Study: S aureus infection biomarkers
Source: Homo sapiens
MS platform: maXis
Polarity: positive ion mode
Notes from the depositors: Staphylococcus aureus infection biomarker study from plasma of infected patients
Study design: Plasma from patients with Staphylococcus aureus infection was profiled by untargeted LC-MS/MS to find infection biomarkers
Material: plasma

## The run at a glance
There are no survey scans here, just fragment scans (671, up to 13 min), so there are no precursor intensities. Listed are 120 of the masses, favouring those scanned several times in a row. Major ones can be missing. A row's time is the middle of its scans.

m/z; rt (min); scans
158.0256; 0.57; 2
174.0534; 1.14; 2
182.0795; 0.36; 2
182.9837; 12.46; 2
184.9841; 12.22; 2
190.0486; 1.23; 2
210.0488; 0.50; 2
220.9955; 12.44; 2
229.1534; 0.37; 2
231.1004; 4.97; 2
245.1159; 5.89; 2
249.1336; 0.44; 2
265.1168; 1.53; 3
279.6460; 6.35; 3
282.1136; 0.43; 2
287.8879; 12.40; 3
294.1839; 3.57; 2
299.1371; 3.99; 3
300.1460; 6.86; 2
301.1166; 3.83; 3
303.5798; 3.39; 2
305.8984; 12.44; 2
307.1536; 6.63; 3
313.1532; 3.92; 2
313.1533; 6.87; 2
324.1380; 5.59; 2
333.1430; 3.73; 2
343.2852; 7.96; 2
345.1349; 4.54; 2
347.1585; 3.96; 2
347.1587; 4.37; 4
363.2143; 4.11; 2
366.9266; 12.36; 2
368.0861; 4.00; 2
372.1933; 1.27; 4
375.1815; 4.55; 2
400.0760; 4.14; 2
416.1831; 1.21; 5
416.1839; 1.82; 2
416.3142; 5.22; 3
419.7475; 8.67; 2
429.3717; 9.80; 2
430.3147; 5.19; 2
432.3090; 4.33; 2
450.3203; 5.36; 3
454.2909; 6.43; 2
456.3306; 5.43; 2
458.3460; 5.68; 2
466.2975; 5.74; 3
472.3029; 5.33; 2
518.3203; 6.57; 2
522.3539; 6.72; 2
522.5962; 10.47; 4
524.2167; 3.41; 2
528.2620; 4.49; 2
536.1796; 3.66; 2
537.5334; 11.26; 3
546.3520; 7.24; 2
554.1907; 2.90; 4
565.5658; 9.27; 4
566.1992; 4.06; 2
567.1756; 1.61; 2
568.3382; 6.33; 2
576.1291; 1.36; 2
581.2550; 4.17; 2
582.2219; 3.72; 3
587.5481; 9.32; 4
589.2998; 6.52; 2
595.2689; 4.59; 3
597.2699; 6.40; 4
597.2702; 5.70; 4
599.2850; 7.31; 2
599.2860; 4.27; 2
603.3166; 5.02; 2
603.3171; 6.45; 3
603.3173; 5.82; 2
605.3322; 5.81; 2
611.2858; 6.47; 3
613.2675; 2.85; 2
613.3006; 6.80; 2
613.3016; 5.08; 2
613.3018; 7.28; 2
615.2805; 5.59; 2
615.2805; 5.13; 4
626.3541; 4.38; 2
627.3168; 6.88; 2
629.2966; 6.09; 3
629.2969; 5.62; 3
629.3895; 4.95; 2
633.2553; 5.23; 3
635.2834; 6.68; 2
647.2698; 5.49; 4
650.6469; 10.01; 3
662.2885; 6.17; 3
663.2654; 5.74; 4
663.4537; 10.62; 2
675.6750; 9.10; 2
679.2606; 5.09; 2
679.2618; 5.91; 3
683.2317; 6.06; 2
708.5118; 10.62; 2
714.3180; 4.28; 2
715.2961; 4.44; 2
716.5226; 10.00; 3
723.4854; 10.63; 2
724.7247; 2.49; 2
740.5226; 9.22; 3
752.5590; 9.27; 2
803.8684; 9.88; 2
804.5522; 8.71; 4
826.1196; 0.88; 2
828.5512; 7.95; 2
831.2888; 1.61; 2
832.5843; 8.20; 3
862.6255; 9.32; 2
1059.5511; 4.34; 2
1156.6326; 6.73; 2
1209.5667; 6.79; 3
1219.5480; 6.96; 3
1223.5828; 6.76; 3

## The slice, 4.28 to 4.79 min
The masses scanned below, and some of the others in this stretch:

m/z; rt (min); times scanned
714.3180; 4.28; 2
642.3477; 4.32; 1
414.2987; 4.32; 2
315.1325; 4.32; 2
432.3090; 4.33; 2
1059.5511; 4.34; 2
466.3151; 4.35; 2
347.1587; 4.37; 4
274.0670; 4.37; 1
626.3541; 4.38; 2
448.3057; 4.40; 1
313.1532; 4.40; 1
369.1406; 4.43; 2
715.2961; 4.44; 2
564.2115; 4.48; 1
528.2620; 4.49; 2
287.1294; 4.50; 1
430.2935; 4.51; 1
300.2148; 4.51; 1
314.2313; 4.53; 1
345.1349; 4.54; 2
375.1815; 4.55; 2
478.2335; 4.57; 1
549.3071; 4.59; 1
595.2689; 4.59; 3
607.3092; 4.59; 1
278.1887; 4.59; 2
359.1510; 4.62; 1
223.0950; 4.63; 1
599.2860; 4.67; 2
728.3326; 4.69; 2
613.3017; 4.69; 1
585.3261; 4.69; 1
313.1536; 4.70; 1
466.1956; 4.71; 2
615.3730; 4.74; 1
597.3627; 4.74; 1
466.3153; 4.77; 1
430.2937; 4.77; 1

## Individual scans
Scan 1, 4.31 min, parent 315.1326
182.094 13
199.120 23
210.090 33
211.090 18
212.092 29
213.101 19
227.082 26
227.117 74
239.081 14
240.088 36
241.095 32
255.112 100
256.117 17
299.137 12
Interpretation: C17H19N2O4+; most likely C17H18N2O4 as [M+H]+. No structure assigned. Confidence 0.89.
Annotated peaks:
  m/z 182.094 C13H12N+
  m/z 199.120 C13H15N2+
  m/z 210.090 C14H12NO+
  m/z 213.101 C13H13N2O+
  m/z 227.117 C14H15N2O+ (loss of C3H4O3)
  m/z 239.081 C14H11N2O2+ (loss of C3H8O2)
  m/z 241.095 C14H13N2O2+ (loss of C3H6O2)
  m/z 255.112 C15H15N2O2+ (loss of C2H4O2)

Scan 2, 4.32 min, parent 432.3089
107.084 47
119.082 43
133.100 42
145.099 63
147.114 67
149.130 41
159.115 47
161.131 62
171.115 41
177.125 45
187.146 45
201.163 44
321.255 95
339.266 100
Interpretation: Composition C26H42NO4+; not identified further. Confidence 0.95.
Annotated peaks:
  m/z 107.084 C8H11+
  m/z 133.100 C10H13+
  m/z 145.099 C11H13+
  m/z 147.114 C11H15+
  m/z 149.130 C11H17+
  m/z 159.115 C12H15+
  m/z 161.131 C12H17+
  m/z 171.115 C13H15+
  m/z 177.125 C12H17O+
  m/z 187.146 C14H19+
  m/z 201.163 C15H21+
  m/z 321.255 C24H33+
  m/z 339.266 C24H35O+ (loss of C2H7NO3)

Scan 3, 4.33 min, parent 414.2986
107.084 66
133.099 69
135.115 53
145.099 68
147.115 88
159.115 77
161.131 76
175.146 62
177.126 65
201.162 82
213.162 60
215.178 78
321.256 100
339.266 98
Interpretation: Composition C26H40NO3+; not identified further. Confidence 1.00. Class: Steroids and steroid derivatives. May be an in-source fragment.
Annotated peaks:
  m/z 107.084 C8H11+
  m/z 133.099 C10H13+
  m/z 135.115 C10H15+
  m/z 145.099 C11H13+
  m/z 147.115 C11H15+
  m/z 159.115 C12H15+
  m/z 161.131 C12H17+
  m/z 175.146 C13H19+
  m/z 177.126 C12H17O+
  m/z 201.162 C15H21+
  m/z 213.162 C16H21+
  m/z 215.178 C16H23+
  m/z 321.256 C24H33+ (loss of C2H7NO3)
  m/z 339.266 C24H35O+ (loss of C2H5NO2)

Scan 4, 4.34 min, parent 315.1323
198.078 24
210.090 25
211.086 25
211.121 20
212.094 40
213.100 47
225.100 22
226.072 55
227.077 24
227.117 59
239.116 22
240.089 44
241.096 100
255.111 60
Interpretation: C17H19N2O4+; most likely C17H18N2O4 as [M+H]+. No structure assigned. Confidence 0.90.
Annotated peaks:
  m/z 210.090 C14H12NO+
  m/z 211.086 C13H11N2O+
  m/z 211.121 C14H15N2+
  m/z 213.100 C13H13N2O+
  m/z 225.100 C14H13N2O+ (loss of C3H6O3)
  m/z 227.117 C14H15N2O+ (loss of C3H4O3)
  m/z 239.116 C15H15N2O+ (loss of C2H4O3)
  m/z 241.096 C14H13N2O2+ (loss of C3H6O2)
  m/z 255.111 C15H15N2O2+ (loss of C2H4O2)

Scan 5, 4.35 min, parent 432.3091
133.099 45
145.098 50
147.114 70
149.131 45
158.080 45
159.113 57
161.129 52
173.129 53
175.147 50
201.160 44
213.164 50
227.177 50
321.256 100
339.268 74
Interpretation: [M+H-H2O]+ of C26H43NO5; probably Glycoursodeoxycholic acid, CC(CCC(=O)NCC(=O)O)C1CCC2C3C(O)CC4CC(O)CCC4(C)C3CCC12C or a near isomer. Confidence 0.83. Class: Steroids and steroid derivatives.
Annotated peaks:
  m/z 133.099 C10H13+
  m/z 149.131 C11H17+
  m/z 158.080 C7H12NO3+
  m/z 173.129 C13H17+
  m/z 175.147 C13H19+
  m/z 213.164 C16H21+
  m/z 227.177 C17H23+
  m/z 321.256 C24H33+
  m/z 339.268 C24H35O+ (loss of C2H7NO3)
Ranked candidates:
  Glycoursodeoxycholic acid, CC(CCC(=O)NCC(=O)O)C1CCC2C3C(O)CC4CC(O)CCC4(C)C3CCC12C as [M+H-H2O]+ (9%)
  CC(CCC(=O)NCC(=O)O)C1CCC2C3CC=C4CC(O)CCC4(C)C3CCC12C as [M+H]+ (6%)
  Glycohyodeoxycholic acid, CC(CCC(=O)NCC(=O)O)C1CCC2C3CC(O)C4CC(O)CCC4(C)C3CCC12C as [M+H-H2O]+ (4%)
  something else (81%)

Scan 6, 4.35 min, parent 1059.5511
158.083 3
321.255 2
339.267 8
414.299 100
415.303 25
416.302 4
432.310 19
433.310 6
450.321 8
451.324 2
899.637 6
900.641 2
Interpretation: Best ion formula, uncertain: C52H87N2O16S2+. Confidence 0.87. Class: Steroids and steroid derivatives.

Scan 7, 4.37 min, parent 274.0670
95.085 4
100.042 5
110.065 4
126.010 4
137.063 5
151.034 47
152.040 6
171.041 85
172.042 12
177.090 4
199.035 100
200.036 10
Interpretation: Composition C12H11F3NO3+; not identified further. Confidence 0.95.
Annotated peaks:
  m/z 95.085 C7H11+
  m/z 171.041 C9H6F3+
  m/z 199.035 C10H6F3O+ (loss of C2H5NO2)

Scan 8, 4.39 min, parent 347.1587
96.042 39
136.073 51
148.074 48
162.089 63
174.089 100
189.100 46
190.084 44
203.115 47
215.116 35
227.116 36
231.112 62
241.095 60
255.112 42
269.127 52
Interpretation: Best ion formula, uncertain: C18H23N2O5+. Confidence 0.75.
Annotated peaks:
  m/z 96.042 C5H6NO+
  m/z 136.073 C8H10NO+
  m/z 148.074 C9H10NO+
  m/z 162.089 C10H12NO+
  m/z 174.089 C11H12NO+
  m/z 189.100 C11H13N2O+
  m/z 190.084 C11H12NO2+
  m/z 203.115 C12H15N2O+
  m/z 215.116 C13H15N2O+
  m/z 227.116 C14H15N2O+
  m/z 231.112 C13H15N2O2+
  m/z 241.095 C14H13N2O2+
  m/z 255.112 C15H15N2O2+ (loss of C3H8O3)
  m/z 269.127 C16H17N2O2+ (loss of C2H6O3)

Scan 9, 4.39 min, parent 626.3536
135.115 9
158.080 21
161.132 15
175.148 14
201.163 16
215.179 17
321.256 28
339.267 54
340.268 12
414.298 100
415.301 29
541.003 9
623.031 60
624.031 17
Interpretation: C32H52NO11+; most likely C32H51NO11 as [M+H]+. No structure assigned. Confidence 0.93. Class: Steroids and steroid derivatives.
Annotated peaks:
  m/z 135.115 C10H15+
  m/z 158.080 C7H12NO3+
  m/z 161.132 C12H17+
  m/z 175.148 C13H19+
  m/z 201.163 C15H21+
  m/z 215.179 C16H23+
  m/z 321.256 C24H33+
  m/z 339.267 C24H35O+
  m/z 414.298 C26H40NO3+
Ranked candidates for C32H51NO11 [M+H]+:
  Glycochenodeoxycholic acid 3-glucuronide, CC(CCC(=O)NCC(=O)O)C1CCC2C3C(O)CC4CC(OC5OC(C(=O)O)C(O)C(O)C5O)CCC4(C)C3CCC12C (23%)
  CC(CCC(=O)NCC(=O)O)C1CCC2C3CCC4CC(OC5OC(C(=O)O)C(O)C(O)C5O)CCC4(C)C3CC(O)C12C (in silico) (13%)
  something else (64%)

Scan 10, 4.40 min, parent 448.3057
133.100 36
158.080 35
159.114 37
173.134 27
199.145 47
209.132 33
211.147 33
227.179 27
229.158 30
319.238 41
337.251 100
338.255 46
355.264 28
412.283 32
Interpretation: Composition C26H42NO5+; not identified further. Confidence 1.00. Class: Steroids and steroid derivatives.
Annotated peaks:
  m/z 133.100 C10H13+
  m/z 158.080 C7H12NO3+
  m/z 159.114 C12H15+
  m/z 199.145 C15H19+
  m/z 209.132 C16H17+
  m/z 211.147 C16H19+
  m/z 227.179 C17H23+
  m/z 229.158 C16H21O+
  m/z 319.238 C24H31+
  m/z 337.251 C24H33O+
  m/z 412.283 C26H38NO3+ (loss of 2 H2O)

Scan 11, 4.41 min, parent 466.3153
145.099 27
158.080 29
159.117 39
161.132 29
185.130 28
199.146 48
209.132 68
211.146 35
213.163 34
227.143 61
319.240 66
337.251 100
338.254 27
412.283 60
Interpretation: Neutral formula C26H43NO6 ([M+H]+); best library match glycocholic acid, SMILES CC(CCC(=O)NCC(=O)O)C1CCC2C3C(O)CC4CC(O)CCC4(C)C3CC(O)C12C. Isomers are not excluded. Compound class: Lipids and lipid-like molecules / Steroids and steroid derivatives.
Annotated peaks:
  m/z 145.099 C11H13+
  m/z 158.080 C7H12NO3+
  m/z 159.117 C12H15+
  m/z 161.132 C12H17+
  m/z 185.130 C14H17+
  m/z 199.146 C15H19+
  m/z 209.132 C16H17+
  m/z 211.146 C16H19+
  m/z 213.163 C16H21+
  m/z 227.143 C16H19O+
  m/z 319.240 C24H31+
  m/z 337.251 C24H33O+
  m/z 412.283 C26H38NO3+ (loss of 3 H2O)

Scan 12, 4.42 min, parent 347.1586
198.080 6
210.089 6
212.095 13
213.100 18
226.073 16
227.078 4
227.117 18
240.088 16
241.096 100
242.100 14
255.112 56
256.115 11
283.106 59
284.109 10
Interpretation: C18H23N2O5+; most likely C18H22N2O5 as [M+H]+. No structure assigned. Confidence 0.94.
Annotated peaks:
  m/z 210.089 C14H12NO+
  m/z 213.100 C13H13N2O+
  m/z 227.117 C14H15N2O+
  m/z 241.096 C14H13N2O2+
  m/z 255.112 C15H15N2O2+ (loss of C3H8O3)
  m/z 283.106 C16H15N2O3+

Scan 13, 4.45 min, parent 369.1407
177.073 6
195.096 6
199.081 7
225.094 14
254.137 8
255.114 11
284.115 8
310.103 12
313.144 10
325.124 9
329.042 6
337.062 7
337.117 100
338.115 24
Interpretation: Elutes with scan 12, and together they fit one molecule, C18H22N2O5, as [M+H]+ there and [M+Na]+ here. So this ion is probably C18H22N2NaO5+.

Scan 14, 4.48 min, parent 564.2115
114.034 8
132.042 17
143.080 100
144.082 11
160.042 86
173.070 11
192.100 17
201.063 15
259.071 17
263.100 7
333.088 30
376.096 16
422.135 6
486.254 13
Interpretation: C25H34N5O8S+; most likely C25H33N5O8S as [M+H]+. No structure assigned. Confidence 0.91.
Annotated peaks:
  m/z 132.042 C8H6NO+
  m/z 143.080 C6H11N2O2+
  m/z 160.042 C6H10NO2S+
  m/z 173.070 C10H9N2O+
  m/z 192.100 C11H14NO2+
  m/z 263.100 C13H15N2O4+
  m/z 333.088 C16H17N2O4S+
Ranked candidates for C25H33N5O8S [M+H]+:
  CCOC(=O)C(NC(=O)C(NC(=O)N1CCN(CC)C(=O)C1=O)c1ccccc1)C1NC(C(=O)O)C(C)(C)S1 (in silico) (22%)
  something else (78%)

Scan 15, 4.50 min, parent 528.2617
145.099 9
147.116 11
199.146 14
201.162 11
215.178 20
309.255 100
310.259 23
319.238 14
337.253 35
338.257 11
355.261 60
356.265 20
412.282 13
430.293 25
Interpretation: C26H42NO8S+; most likely C26H41NO8S as [M+H]+. No structure assigned. Confidence 0.97. Class: Steroids and steroid derivatives.
Annotated peaks:
  m/z 145.099 C11H13+
  m/z 147.116 C11H15+
  m/z 199.146 C15H19+
  m/z 201.162 C15H21+
  m/z 215.178 C16H23+
  m/z 319.238 C24H31+
  m/z 412.282 C23H42NO3S+
  m/z 430.293 C26H40NO4+ (loss of H2O4S)
Ranked candidates for C26H41NO8S [M+H]+:
  CC(CCC(=O)NCC(=O)O)C1CCC2C3CCC4CC(OS(=O)(=O)O)CCC4(C)C3CC(=O)C12C (in silico) (21%)
  something else (79%)

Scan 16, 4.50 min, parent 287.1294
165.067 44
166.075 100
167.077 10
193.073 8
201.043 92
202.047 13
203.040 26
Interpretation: [M+H]+ of C17H19ClN2, probably 1-[(4-Chlorophenyl)phenylmethyl]piperazine, Clc1ccc(C(c2ccccc2)N2CCNCC2)cc1. Confidence 0.86. Class: Benzene and substituted derivatives.
Annotated peaks:
  m/z 165.067 C13H9+
  m/z 201.043 C13H10Cl+ (loss of C4H10N2)
Ranked candidates for C17H19ClN2 [M+H]+:
  1-[(4-Chlorophenyl)phenylmethyl]piperazine, Clc1ccc(C(c2ccccc2)N2CCNCC2)cc1 (86%)
  something else (14%)

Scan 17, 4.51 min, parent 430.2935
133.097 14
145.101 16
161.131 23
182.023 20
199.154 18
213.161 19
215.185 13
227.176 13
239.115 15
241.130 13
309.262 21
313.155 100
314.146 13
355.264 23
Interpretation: Fragments with one fitting formula: 145.101 C11H13+.

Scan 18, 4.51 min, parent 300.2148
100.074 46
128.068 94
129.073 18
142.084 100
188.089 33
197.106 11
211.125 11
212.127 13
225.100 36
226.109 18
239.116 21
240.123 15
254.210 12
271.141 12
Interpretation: Tentative formulas, best first: C16H30NO4+ 0.67. If right, neutral C16H29NO4, [M+H]+. If C16H30NO4+: assigned product ions: 254.210 C15H28NO2+, 212.127 C11H18NO3+, 188.089 C8H14NO4+, 142.084 C7H12NO2+, 128.068 C6H10NO2+, 100.074 C5H10NO+. Neutral losses: CH2O2 to 254.210.

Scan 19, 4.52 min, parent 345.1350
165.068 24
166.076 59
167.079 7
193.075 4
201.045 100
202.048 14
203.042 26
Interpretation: [M+H]+ of C19H21ClN2O2, probably De(carboxymethoxy) cetirizine acetic acid, O=C(O)CN1CCN(C(c2ccccc2)c2ccc(Cl)cc2)CC1. Confidence 0.78. Class: Benzene and substituted derivatives.
Annotated peaks:
  m/z 165.068 C13H9+
  m/z 201.045 C13H10Cl+
Ranked candidates for C19H21ClN2O2 [M+H]+:
  De(carboxymethoxy) cetirizine acetic acid, O=C(O)CN1CCN(C(c2ccccc2)c2ccc(Cl)cc2)CC1 (78%)
  something else (22%)

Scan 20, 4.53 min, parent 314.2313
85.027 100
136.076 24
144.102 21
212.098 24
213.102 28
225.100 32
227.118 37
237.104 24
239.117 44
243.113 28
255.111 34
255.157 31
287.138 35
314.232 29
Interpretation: acylcarnitine; CAR 10:1; C17H31NO4; [M+H]+.
Annotated peaks:
  m/z 85.027 C4H5O2+
  m/z 136.076 C8H10NO+
  m/z 144.102 C7H14NO2+
  m/z 255.157 C14H23O4+ (loss of C3H9N)
  m/z 314.232 C17H32NO4+ precursor

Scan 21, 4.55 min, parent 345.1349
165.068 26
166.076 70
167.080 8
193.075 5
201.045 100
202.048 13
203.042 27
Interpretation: [M+H]+ of C19H21ClN2O2, probably De(carboxymethoxy) cetirizine acetic acid, O=C(O)CN1CCN(C(c2ccccc2)c2ccc(Cl)cc2)CC1. Confidence 0.78. Class: Benzene and substituted derivatives.
Annotated peaks:
  m/z 165.068 C13H9+
  m/z 201.045 C13H10Cl+
Ranked candidates for C19H21ClN2O2 [M+H]+:
  De(carboxymethoxy) cetirizine acetic acid, O=C(O)CN1CCN(C(c2ccccc2)c2ccc(Cl)cc2)CC1 (78%)
  something else (22%)

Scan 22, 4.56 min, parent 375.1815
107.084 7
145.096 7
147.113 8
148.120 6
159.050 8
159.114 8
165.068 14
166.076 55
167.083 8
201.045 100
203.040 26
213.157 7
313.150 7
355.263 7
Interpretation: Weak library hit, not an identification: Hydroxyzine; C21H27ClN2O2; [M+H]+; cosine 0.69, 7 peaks.

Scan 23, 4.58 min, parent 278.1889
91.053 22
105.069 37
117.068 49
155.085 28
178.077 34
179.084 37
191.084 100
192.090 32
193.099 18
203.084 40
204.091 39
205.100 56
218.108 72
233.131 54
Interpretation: Level 2: Amitriptyline | C20H23N | [M+H]+ | CN(C)CCC=C1c2ccccc2CCc2ccccc21. (Dibenzocycloheptenes).
Annotated peaks:
  m/z 91.053 C7H7+ benzyl/tropylium
  m/z 105.069 C8H9+
  m/z 117.068 C9H9+
  m/z 155.085 C12H11+
  m/z 179.084 C14H11+ (loss of C6H13N)
  m/z 191.084 C15H11+ (loss of C5H13N)
  m/z 193.099 C15H13+ (loss of C5H11N)
  m/z 205.100 C16H13+ (loss of C4H11N)
  m/z 233.131 C18H17+ (loss of C2H7N)

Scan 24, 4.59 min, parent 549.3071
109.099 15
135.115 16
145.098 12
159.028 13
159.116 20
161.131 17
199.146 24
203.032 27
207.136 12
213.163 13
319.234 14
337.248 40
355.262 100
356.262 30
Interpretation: Best ion formula, uncertain: C30H45O9+. Confidence 0.52.
Annotated peaks:
  m/z 109.099 C8H13+
  m/z 135.115 C10H15+
  m/z 145.098 C11H13+
  m/z 159.028 C6H7O5+
  m/z 159.116 C12H15+
  m/z 161.131 C12H17+
  m/z 199.146 C15H19+
  m/z 203.032 C11H7O4+
  m/z 207.136 C13H19O2+
  m/z 213.163 C16H21+
  m/z 337.248 C24H33O+
  m/z 355.262 C24H35O2+

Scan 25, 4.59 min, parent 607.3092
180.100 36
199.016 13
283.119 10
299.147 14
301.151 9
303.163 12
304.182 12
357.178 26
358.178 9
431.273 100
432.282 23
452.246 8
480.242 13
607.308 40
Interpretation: Best ion formula, uncertain: C30H48NaO11+. Confidence 0.55. Class: Steroids and steroid derivatives.
Annotated peaks:
  m/z 299.147 C15H23O6+
  m/z 431.273 C24H40NaO5+
  m/z 607.308 C30H48NaO11+ precursor
Ranked candidates for C30H48O11 [M+Na]+:
  Cholic acid glucuronide, CC(CCC(=O)O)C1CCC2C3C(O)CC4CC(OC5OC(C(=O)O)C(O)C(O)C5O)CCC4(C)C3CC(O)C12C (16%)
  choloyl-24-O-(beta-glucuronate), CC(CCC(=O)OC1OC(C(=O)O)C(O)C(O)C1O)C1CCC2C3C(O)CC4CC(O)CCC4(C)C3CC(O)C12C (7%)
  something else (77%)

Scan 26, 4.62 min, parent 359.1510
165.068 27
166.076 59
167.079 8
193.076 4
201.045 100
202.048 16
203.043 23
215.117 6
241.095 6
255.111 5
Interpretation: Tentative formulas, best first: C18H20FN4O3+ 0.31.

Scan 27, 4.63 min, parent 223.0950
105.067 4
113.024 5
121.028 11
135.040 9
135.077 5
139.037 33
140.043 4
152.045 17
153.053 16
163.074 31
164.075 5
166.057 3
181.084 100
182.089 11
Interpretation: Composition C12H15O4+; not identified further. Confidence 1.00. Class: Fatty Acyls.
Annotated peaks:
  m/z 113.024 C5H5O3+
  m/z 121.028 C7H5O2+
  m/z 139.037 C7H7O3+ (loss of C5H8O)
  m/z 153.053 C8H9O3+ (loss of C4H6O)
  m/z 163.074 C10H11O2+ (loss of C2H4O2)
  m/z 181.084 C10H13O3+ (loss of C2H2O)

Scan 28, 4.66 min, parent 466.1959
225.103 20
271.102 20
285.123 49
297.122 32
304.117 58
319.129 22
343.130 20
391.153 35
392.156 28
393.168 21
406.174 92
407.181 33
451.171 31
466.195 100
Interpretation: C25H28N3O6+; most likely C25H27N3O6 as [M+H]+. No structure assigned. This scan alone may not settle the call. Confidence 0.73.
Annotated peaks:
  m/z 225.103 C14H13N2O+
  m/z 304.117 C16H18NO5+
  m/z 343.130 C23H19O3+
  m/z 391.153 C24H23O5+ (loss of CH5N3O)
  m/z 392.156 C22H22N3O4+ (loss of C3H6O2)
  m/z 393.168 C24H25O5+ (loss of CH3N3O)
  m/z 406.174 C23H24N3O4+ (loss of C2H4O2)
  m/z 466.195 C25H28N3O6+ precursor
Ranked candidates for C25H27N3O6 [M+H]+:
  Uroerythrin, C=CC1=C(C)C(=O)N=C1C=c1[nH]c(=Cc2[nH]c(O)c(C)c2CCC(=O)O)c(CCC(=O)O)c1C (27%)
  C=CC1=C(C)C(=O)NC1=Cc1[nH]c(C=C2NC(=O)C(C)=C2CCC(=O)O)c(CCC(=O)O)c1C (6%)
  C=CC1=C(C)C(=Cc2[nH]c(C=C3NC(=O)C(C)=C3CCC(=O)O)c(CCC(=O)O)c2C)NC1=O (6%)
  C=CC1=C(C)C(C=c2[nH]c(=Cc3[nH]c(O)c(C)c3CCC(=O)O)c(CCC(=O)O)c2C)=NC1=O (5%)
  C=Cc1c(C=c2[nH]c(=CC3=NC(=O)C(C)=C3CCC(=O)O)c(CCC(=O)O)c2C)[nH]c(O)c1C (3%)
  something else (53%)

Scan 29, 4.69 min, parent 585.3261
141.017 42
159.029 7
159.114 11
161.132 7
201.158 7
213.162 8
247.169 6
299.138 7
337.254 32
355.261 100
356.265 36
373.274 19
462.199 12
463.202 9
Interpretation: Tentative: Cholic acid glucuronide (C30H48O11, [M+H]+), CC(CCC(=O)O)C1CCC2C3C(O)CC4CC(OC5OC(C(=O)O)C(O)C(O)C5O)CCC4(C)C3CC(O)C12C, or a close isomer. (Lipids and lipid-like molecules > Steroids and steroid derivatives).
Annotated peaks:
  m/z 141.017 C6H5O4+
  m/z 159.114 C12H15+
  m/z 161.132 C12H17+
  m/z 213.162 C16H21+
  m/z 247.169 C16H23O2+
  m/z 337.254 C17H37O6+
  m/z 355.261 C24H35O2+
  m/z 373.274 C24H37O3+

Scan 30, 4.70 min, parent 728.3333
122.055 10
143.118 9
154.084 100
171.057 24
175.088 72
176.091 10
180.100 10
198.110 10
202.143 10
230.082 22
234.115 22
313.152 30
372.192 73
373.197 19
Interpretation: Tentative formulas, best first: C41H50N3O7S+ 0.16.

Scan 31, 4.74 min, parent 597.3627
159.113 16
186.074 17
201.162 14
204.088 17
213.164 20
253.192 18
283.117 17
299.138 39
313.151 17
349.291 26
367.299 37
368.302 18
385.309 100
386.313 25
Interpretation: Best ion formula, uncertain: C32H53O10+. Confidence 0.80. Class: Steroids and steroid derivatives.
Annotated peaks:
  m/z 201.162 C15H21+
  m/z 253.192 C19H25+
  m/z 283.117 C14H19O6+
  m/z 299.138 C22H19O+
  m/z 349.291 C19H41O5+
  m/z 367.299 C26H39O+
  m/z 385.309 C26H41O2+

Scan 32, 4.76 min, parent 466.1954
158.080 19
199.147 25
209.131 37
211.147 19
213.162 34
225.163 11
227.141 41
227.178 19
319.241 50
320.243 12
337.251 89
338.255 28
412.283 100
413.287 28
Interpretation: Best ion formula, uncertain: C25H28N3O6+. This scan alone may not settle the call. Much of the strong signal is not assigned to this ion.

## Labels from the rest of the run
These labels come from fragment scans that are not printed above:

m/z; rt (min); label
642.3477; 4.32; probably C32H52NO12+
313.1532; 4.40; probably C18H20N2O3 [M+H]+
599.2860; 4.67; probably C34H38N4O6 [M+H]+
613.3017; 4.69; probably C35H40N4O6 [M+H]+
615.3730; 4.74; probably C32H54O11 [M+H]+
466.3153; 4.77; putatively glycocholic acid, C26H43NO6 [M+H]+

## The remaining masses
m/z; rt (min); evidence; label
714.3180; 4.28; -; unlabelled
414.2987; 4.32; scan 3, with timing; probably [M+H-2H2O]+ of the molecule that gives 432.3090 (likely Glycoursodeoxycholic acid or an isomer)
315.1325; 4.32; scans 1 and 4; probably C17H18N2O4 [M+H]+
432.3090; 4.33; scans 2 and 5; likely Glycoursodeoxycholic acid or an isomer, C26H43NO5 [M+H-H2O]+
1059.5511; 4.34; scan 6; tentatively C52H87N2O16S2+
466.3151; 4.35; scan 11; putatively glycocholic acid, C26H43NO6 [M+H]+
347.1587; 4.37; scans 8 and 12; probably C18H22N2O5 [M+H]+
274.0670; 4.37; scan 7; C12H11F3NO3+
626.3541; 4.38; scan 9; probably C32H51NO11 [M+H]+
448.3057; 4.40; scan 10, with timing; probably [M+H-H2O]+ of the molecule that gives 466.3151 (putatively glycocholic acid)
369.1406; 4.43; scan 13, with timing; probably [M+Na]+ of the molecule that gives 347.1587 (C18H22N2O5)
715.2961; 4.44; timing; probably [2M+Na]+ of the molecule that gives 347.1587 (C18H22N2O5)
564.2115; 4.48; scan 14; probably C25H33N5O8S [M+H]+
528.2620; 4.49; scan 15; probably C26H41NO8S [M+H]+
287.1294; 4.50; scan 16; likely 1-[(4-Chlorophenyl)phenylmethyl]piperazine, C17H19ClN2 [M+H]+
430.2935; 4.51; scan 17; unlabelled
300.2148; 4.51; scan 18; unlabelled
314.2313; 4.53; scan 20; CAR 10:1, C17H31NO4 [M+H]+
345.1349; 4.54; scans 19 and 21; likely De(carboxymethoxy) cetirizine acetic acid, C19H21ClN2O2 [M+H]+
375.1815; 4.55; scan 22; unlabelled
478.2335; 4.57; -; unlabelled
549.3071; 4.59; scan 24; tentatively C30H45O9+
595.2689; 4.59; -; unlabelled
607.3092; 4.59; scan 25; tentatively C30H48NaO11+
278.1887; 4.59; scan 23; putatively Amitriptyline, C20H23N [M+H]+
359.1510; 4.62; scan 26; unlabelled
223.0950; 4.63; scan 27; C12H15O4+
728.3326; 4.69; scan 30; unlabelled
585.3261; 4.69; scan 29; tentatively Cholic acid glucuronide or an isomer, C30H48O11 [M+H]+
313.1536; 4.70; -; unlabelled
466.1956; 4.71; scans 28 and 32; probably C25H27N3O6 [M+H]+
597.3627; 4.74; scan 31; tentatively C32H53O10+
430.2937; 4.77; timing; probably [M+H-2H2O]+ of the molecule that gives 466.3153 (putatively glycocholic acid)

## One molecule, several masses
- At 4.33 min, 2 masses probably come from one molecule, likely Glycoursodeoxycholic acid or an isomer (C26H43NO5): 432.3090 [M+H-H2O]+ and 414.2987 [M+H-2H2O]+.
- At 4.35 min, 2 masses probably come from one molecule, putatively glycocholic acid (C26H43NO6): 466.3151 [M+H]+ and 448.3057 [M+H-H2O]+.
- At 4.37 min, 3 masses probably come from one molecule, C18H22N2O5: 347.1587 [M+H]+, 369.1406 [M+Na]+ and 715.2961 [2M+Na]+.
- At 4.77 min, 2 masses probably come from one molecule, putatively glycocholic acid (C26H43NO6): 466.3153 [M+H]+ and 430.2937 [M+H-2H2O]+.